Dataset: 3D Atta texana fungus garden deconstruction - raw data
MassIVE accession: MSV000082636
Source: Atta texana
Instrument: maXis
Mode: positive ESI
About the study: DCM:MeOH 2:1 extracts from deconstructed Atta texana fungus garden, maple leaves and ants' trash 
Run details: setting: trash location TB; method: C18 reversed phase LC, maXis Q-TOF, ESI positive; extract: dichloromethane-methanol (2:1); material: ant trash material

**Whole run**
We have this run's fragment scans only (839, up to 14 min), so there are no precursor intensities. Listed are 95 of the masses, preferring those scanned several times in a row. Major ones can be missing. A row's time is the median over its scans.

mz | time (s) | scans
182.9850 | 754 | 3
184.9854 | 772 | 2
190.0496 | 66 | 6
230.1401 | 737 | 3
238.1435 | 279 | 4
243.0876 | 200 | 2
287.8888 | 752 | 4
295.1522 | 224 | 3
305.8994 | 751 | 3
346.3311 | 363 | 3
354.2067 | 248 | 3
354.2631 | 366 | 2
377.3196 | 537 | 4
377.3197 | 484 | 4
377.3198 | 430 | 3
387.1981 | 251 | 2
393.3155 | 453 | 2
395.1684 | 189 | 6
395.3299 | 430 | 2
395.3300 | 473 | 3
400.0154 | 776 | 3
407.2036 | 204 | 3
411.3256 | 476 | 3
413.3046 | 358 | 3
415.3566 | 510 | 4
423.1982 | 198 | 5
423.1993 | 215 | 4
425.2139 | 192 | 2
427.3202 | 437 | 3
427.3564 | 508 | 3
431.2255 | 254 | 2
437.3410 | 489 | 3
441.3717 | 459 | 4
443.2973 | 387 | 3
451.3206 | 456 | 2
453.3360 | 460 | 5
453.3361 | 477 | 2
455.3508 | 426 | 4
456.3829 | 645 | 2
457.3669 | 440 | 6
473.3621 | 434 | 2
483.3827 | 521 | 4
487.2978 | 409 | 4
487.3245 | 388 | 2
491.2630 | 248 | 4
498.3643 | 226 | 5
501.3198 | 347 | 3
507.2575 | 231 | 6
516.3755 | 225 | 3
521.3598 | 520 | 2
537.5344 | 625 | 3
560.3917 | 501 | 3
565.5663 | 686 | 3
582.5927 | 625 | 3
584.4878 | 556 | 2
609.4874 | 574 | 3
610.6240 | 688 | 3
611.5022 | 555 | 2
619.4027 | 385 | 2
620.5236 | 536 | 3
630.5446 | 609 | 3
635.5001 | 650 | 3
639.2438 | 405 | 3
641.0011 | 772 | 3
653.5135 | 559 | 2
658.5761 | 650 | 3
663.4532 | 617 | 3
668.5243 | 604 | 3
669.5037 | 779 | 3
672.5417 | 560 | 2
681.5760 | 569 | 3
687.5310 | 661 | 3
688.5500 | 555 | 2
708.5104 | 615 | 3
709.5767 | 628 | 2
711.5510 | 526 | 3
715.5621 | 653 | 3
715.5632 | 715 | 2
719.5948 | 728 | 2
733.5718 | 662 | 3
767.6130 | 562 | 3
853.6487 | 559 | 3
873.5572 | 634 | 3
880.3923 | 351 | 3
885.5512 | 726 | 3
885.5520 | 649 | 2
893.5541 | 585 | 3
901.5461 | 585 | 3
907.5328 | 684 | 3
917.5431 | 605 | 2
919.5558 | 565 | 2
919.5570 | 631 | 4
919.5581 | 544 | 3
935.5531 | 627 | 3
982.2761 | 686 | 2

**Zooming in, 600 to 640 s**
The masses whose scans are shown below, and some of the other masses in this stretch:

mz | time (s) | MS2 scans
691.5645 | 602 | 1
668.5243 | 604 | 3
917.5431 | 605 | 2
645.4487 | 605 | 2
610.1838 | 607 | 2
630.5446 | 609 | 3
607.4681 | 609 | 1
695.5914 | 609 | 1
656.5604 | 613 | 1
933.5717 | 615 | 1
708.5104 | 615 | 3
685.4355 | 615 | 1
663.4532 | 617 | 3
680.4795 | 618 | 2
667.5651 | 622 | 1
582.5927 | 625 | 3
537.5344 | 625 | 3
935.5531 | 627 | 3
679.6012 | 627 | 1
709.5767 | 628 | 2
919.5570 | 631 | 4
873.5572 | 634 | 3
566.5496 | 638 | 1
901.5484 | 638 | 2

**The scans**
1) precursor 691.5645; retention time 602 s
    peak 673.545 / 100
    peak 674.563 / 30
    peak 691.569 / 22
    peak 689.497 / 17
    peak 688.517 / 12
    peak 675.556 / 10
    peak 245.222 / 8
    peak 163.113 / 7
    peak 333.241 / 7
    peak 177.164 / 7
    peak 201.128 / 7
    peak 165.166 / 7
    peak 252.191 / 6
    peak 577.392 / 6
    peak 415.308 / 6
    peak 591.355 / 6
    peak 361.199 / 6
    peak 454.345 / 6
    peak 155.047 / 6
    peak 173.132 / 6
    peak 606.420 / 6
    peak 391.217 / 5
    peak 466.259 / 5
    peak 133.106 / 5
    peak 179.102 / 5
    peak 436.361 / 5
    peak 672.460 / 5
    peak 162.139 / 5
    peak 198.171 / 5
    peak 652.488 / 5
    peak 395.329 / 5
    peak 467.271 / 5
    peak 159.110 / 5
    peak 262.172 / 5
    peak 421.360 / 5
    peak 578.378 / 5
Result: Fragment formulas: 333.241 C21H33O3+, 177.164 C13H21+. Tentative composition C46H75O4+.

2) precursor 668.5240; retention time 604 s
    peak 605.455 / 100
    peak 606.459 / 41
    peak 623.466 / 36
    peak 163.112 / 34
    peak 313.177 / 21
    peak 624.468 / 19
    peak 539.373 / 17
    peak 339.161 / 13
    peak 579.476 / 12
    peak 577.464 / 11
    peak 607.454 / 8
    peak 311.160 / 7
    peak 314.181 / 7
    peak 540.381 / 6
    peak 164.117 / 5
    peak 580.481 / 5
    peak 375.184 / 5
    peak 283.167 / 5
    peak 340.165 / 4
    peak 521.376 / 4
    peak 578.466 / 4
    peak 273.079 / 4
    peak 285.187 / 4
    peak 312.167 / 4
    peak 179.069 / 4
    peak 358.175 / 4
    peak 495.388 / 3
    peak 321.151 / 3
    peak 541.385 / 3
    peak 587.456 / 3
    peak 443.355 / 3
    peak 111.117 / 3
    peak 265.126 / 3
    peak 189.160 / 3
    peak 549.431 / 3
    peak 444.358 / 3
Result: Losses from the precursor: C2H7N to 623.466. Small ions: 163.112 C11H15O+. No confident formula. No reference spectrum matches.

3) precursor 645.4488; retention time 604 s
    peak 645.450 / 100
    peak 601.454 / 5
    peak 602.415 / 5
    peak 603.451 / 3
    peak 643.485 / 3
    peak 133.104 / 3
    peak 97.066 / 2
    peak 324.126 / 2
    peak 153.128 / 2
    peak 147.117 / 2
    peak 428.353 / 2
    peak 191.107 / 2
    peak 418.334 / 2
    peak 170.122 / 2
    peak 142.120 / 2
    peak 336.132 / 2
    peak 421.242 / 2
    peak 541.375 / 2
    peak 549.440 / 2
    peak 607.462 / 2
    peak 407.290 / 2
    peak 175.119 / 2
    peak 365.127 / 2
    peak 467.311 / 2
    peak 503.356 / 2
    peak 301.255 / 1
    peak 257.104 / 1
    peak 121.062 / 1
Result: Tentative composition C40H62NaO5+. Another ion of the same compound would help confirm this.

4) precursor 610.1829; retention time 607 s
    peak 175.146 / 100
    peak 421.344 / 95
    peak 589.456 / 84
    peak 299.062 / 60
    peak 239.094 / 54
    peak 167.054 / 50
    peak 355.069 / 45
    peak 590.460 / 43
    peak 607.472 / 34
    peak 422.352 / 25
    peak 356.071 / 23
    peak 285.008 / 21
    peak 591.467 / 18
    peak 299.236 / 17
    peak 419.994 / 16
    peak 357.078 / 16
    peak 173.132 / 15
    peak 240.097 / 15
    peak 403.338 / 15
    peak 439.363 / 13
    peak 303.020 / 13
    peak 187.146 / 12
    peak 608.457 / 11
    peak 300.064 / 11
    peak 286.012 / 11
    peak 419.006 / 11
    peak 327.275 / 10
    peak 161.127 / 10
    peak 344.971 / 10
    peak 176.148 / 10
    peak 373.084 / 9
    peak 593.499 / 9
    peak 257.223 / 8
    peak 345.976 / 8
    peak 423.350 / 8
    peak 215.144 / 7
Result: Likely siloxane background ion. A better scan would help confirm this. Estimated probability 0.93.

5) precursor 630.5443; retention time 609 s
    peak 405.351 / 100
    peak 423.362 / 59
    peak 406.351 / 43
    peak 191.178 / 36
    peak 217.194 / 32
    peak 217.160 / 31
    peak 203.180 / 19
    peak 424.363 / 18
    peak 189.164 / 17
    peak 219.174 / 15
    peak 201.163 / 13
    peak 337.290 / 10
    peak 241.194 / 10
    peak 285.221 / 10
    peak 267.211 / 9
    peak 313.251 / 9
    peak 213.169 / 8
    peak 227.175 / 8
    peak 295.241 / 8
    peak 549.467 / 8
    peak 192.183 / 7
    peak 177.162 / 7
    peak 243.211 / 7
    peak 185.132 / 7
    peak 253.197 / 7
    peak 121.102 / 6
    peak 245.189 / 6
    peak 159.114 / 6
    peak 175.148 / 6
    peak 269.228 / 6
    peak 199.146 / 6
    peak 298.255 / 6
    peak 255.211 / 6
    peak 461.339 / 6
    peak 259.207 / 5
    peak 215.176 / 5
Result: C40H72NO4+; most likely C40H68O4 as [M+NH4]+. No structure assigned. Much of the strong signal is not assigned to this ion.

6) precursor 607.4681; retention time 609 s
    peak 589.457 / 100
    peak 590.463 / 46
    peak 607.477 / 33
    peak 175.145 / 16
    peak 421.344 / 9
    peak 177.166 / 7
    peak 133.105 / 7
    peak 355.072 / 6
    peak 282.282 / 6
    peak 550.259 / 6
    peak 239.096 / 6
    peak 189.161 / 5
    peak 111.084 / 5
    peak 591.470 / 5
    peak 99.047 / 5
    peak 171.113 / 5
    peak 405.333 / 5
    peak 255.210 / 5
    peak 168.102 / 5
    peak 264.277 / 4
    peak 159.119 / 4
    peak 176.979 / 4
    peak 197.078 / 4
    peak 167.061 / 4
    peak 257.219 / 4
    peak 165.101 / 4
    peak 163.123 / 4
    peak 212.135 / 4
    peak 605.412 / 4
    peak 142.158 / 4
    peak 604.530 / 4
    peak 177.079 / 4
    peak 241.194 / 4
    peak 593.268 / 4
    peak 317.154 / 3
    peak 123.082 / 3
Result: Losses from the precursor: H2O to 589.457. Fragment formulas: 589.457 C38H62NaO3+, 421.344 C28H46NaO+, 405.333 C24H46NaO3+, 255.210 C19H27+. Tentative composition C38H64NaO4+. Estimated probability 0.64.

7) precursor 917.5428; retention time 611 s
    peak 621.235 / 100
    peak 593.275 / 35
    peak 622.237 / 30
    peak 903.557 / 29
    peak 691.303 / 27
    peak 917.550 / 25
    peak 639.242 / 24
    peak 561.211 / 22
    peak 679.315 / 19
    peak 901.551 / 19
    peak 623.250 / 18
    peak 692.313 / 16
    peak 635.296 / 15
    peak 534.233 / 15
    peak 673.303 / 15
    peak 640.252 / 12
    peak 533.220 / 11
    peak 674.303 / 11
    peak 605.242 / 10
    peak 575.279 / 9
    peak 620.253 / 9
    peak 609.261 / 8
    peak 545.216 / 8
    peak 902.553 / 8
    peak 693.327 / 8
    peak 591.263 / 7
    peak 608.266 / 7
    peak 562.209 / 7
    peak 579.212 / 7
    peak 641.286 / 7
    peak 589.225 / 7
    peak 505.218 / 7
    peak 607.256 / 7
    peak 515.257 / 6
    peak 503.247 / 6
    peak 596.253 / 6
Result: C55H73N4O8+; most likely C55H72N4O8 as [M+H]+. No structure assigned. A better scan would help confirm this. Estimated probability 0.73.

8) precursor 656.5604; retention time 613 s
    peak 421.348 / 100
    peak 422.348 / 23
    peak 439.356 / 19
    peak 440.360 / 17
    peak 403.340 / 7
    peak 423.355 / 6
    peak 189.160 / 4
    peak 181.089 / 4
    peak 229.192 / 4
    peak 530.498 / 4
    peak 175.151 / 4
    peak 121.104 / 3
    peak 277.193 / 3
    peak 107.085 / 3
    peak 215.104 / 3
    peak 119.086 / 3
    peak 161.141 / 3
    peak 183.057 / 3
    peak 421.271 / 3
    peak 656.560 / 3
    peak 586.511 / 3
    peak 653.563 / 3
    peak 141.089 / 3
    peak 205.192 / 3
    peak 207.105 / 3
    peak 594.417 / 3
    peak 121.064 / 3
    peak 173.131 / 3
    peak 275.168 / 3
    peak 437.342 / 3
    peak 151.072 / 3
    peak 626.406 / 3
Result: The ion is C42H74NO4+. A better scan would help confirm this. Much of the strong signal is not assigned to this ion.

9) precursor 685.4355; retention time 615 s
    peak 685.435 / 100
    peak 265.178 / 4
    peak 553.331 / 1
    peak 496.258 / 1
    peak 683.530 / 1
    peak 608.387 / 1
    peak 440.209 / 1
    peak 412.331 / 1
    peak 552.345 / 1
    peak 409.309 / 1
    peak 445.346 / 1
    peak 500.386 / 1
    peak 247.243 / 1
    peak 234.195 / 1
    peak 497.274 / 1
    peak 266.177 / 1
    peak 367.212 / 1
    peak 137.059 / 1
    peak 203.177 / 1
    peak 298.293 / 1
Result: Tentative composition C42H63NaO4P+. Another ion of the same compound would help confirm this.

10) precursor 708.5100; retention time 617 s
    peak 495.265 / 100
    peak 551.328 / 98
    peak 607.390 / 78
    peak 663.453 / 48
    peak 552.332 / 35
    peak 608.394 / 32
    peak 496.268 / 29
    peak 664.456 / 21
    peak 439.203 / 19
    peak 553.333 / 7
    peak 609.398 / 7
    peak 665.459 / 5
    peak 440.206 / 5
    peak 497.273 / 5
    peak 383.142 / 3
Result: Losses from the precursor: C2H7N to 663.453. Ranked ion formulas (unconfirmed): C37H76NO7P2+, score 0.16. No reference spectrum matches.

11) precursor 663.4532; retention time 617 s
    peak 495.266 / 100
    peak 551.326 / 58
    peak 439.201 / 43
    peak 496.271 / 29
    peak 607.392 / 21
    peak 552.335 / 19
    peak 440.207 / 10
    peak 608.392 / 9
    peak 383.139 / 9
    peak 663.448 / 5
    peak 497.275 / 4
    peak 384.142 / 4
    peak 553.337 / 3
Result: Tris(2,4-di-tert-butylphenyl)phosphate, C42H63O4P, [M+H]+, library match (level 2). SMILES CC(C)(C)c1ccc(OP(=O)(Oc2ccc(C(C)(C)C)cc2C(C)(C)C)Oc2ccc(C(C)(C)C)cc2C(C)(C)C)c(C(C)(C)C)c1 Isomers are not excluded. (Organic acids and derivatives > Organic phosphoric acids and derivatives)

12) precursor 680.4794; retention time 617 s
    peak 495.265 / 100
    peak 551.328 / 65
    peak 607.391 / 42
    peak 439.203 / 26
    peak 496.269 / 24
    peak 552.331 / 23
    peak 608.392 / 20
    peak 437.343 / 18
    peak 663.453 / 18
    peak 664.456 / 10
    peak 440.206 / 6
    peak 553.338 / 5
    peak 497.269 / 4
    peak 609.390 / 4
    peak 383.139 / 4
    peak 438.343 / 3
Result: Comes out with scan 11, and the two masses fit one molecule, C42H63O4P, as [M+H]+ there and [M+NH4]+ here. Losses from the precursor: NH3 to 663.453. Peaks explained: 607.391 C38H56O4P+, 551.328 C34H48O4P+, 495.265 C30H40O4P+, 439.203 C26H32O4P+. [M+NH4]+ of C42H63O4P, probably Tris(2,4-di-tert-butylphenyl)phosphate, CC(C)(C)c1ccc(OP(=O)(Oc2ccc(C(C)(C)C)cc2C(C)(C)C)Oc2ccc(C(C)(C)C)cc2C(C)(C)C)c(C(C)(C)C)c1. Estimated probability 0.83. Likely class: Organic phosphoric acids and derivatives.
Candidates for C42H63O4P [M+NH4]+, with the chance of each: 0.83 Tris(2,4-di-tert-butylphenyl)phosphate, CC(C)(C)c1ccc(OP(=O)(Oc2ccc(C(C)(C)C)cc2C(C)(C)C)Oc2ccc(C(C)(C)C)cc2C(C)(C)C)c(C(C)(C)C)c1; 0.17 other

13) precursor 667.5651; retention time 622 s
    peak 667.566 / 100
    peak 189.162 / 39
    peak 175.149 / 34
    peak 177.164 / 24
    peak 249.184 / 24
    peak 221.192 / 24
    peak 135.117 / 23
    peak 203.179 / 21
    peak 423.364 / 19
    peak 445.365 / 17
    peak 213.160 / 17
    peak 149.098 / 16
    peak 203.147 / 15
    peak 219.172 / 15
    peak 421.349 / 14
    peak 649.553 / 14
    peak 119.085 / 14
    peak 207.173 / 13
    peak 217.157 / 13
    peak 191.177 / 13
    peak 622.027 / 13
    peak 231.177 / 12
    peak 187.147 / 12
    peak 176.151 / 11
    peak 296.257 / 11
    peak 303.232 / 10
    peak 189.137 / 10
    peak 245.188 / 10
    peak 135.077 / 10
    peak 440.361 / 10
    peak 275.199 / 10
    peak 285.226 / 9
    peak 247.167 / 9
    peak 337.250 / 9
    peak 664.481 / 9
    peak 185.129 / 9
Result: Losses from the precursor: H2O to 649.553. Peaks explained: 423.364 C30H47O+, 249.184 C16H25O2+, 203.179 C15H23+, 177.164 C13H21+, 175.149 C13H19+, 135.117 C10H15+. Tentative composition C44H75O4+.

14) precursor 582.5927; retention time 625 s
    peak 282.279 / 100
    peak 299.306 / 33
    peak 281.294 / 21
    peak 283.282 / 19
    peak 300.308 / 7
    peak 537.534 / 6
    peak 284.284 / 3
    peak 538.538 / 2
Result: Assigned product ions: 299.306 C18H39N2O+, 282.279 C18H36NO+, 281.294 C18H37N2+. [M+NH4]+ of C36H72N2O2; probably N-[2-(hexadecanoylamino)ethyl]octadecanamide, CCCCCCCCCCCCCCCCCC(=O)NCCNC(=O)CCCCCCCCCCCCCCC or a near isomer. Estimated probability 0.71.

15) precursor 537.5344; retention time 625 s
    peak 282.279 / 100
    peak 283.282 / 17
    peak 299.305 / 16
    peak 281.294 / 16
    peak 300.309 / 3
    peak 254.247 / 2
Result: Assigned product ions: 299.305 C18H39N2O+, 282.279 C18H36NO+, 281.294 C18H37N2+. [M+H]+ of C34H68N2O2; a weak lead is N-[2-(hexadecanoylamino)ethyl]hexadecanamide, CCCCCCCCCCCCCCCC(=O)NCCNC(=O)CCCCCCCCCCCCCCC or something close to it. Estimated probability 0.68. Likely class: Fatty Acyls.

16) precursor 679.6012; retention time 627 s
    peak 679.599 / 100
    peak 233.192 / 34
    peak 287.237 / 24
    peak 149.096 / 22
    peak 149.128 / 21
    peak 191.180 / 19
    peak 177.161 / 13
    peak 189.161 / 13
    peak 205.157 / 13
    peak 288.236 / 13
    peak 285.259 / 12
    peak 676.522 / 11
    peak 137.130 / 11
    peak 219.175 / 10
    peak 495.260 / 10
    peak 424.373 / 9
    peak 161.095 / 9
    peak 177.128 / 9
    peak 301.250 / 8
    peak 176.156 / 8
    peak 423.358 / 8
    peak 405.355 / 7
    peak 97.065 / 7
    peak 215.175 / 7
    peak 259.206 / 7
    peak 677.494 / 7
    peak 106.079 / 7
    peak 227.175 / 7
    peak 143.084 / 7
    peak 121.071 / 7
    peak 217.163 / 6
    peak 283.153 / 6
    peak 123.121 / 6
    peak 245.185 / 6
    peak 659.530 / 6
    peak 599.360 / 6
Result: Tentative composition C46H79O3+. A better scan would help confirm this.

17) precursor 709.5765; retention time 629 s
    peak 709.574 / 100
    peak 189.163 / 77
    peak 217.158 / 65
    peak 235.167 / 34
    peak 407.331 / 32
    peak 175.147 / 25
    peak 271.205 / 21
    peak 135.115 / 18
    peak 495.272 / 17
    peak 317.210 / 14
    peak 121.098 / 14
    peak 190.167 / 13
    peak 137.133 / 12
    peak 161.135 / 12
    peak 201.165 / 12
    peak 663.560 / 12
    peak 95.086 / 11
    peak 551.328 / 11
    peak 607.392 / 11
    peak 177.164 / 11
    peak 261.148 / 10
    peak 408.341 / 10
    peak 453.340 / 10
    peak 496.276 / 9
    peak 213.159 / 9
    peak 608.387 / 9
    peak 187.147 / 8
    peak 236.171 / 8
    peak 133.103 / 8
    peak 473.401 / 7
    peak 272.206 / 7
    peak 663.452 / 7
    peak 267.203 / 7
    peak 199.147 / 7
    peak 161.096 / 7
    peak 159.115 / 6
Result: C46H77O5+; most likely C46H76O5 as [M+H]+. No structure assigned. Estimated probability 0.81.
Candidates for C46H76O5 [M+H]+, with the chance of each: 0.47 CCCCCCCCCCCCCCCC(=O)OC1CCC2(C)C(CCC3(C)C2C(=O)C=C2C4CC(C)(C(=O)O)CCC4(C)CCC23C)C1(C)C; 0.53 other

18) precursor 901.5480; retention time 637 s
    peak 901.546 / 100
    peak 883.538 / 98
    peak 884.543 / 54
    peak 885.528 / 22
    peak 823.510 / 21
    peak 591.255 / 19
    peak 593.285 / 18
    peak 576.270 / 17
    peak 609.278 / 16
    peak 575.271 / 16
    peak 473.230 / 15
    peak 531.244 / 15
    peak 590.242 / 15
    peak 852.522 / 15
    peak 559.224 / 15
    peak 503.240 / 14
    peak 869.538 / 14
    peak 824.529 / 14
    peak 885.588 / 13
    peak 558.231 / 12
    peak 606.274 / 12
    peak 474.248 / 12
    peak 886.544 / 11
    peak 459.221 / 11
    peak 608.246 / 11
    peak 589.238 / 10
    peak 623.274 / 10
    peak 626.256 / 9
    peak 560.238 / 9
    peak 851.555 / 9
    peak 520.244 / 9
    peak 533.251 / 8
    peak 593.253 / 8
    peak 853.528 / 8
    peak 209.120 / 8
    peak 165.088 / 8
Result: Losses from the precursor: H2O to 883.538. Tentative composition C55H73N4O7+. A better scan would help confirm this. Estimated probability 0.69.

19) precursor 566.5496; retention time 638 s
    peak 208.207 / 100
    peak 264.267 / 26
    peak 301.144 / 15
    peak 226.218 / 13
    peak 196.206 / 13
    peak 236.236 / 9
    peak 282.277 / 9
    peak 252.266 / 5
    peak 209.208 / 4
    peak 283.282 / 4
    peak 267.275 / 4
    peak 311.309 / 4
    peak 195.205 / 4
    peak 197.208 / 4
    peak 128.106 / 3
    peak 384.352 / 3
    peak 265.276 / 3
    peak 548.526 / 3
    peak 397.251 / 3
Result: The ion is C36H72NO3+. A better scan would help confirm this.

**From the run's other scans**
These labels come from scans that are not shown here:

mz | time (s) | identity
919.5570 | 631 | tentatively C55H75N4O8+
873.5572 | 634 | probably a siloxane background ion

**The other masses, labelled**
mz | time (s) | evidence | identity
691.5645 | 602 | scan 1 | tentatively C46H75O4+
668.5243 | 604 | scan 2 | no label
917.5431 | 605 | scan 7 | probably C55H72N4O8 [M+H]+
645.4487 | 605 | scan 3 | tentatively C40H62NaO5+
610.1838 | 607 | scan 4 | probably a siloxane background ion
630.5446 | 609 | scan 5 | probably C40H68O4 [M+NH4]+ (the spectrum may be mixed)
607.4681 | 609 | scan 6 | tentatively C38H64NaO4+
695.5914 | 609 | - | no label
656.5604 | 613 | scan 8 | probably C42H74NO4+ (the spectrum may be mixed)
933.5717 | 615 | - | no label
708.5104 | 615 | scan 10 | no label
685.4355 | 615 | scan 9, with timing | probably [M+Na]+ of the molecule that gives 663.4532 (putatively Tris(2,4-di-tert-butylphenyl)phosphate), usually a lab contaminant
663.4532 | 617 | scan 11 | putatively Tris(2,4-di-tert-butylphenyl)phosphate, C42H63O4P [M+H]+, usually a lab contaminant
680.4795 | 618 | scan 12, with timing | probably [M+NH4]+ of the molecule that gives 663.4532 (putatively Tris(2,4-di-tert-butylphenyl)phosphate), usually a lab contaminant
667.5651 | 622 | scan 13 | tentatively C44H75O4+
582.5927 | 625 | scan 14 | likely N-[2-(hexadecanoylamino)ethyl]octadecanamide or an isomer, C36H72N2O2 [M+NH4]+, usually a lab contaminant
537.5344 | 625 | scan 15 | tentatively N-[2-(hexadecanoylamino)ethyl]hexadecanamide or an isomer, C34H68N2O2 [M+H]+, usually a lab contaminant
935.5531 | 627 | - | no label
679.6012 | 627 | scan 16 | tentatively C46H79O3+
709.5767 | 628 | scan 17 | probably C46H76O5 [M+H]+
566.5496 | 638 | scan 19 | probably C36H72NO3+
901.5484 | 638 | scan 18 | tentatively C55H73N4O7+

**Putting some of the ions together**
- At 617 s, 3 masses probably come from one molecule, putatively Tris(2,4-di-tert-butylphenyl)phosphate (C42H63O4P), usually a lab contaminant: 663.4532 [M+H]+, 685.4355 [M+Na]+ and 680.4795 [M+NH4]+.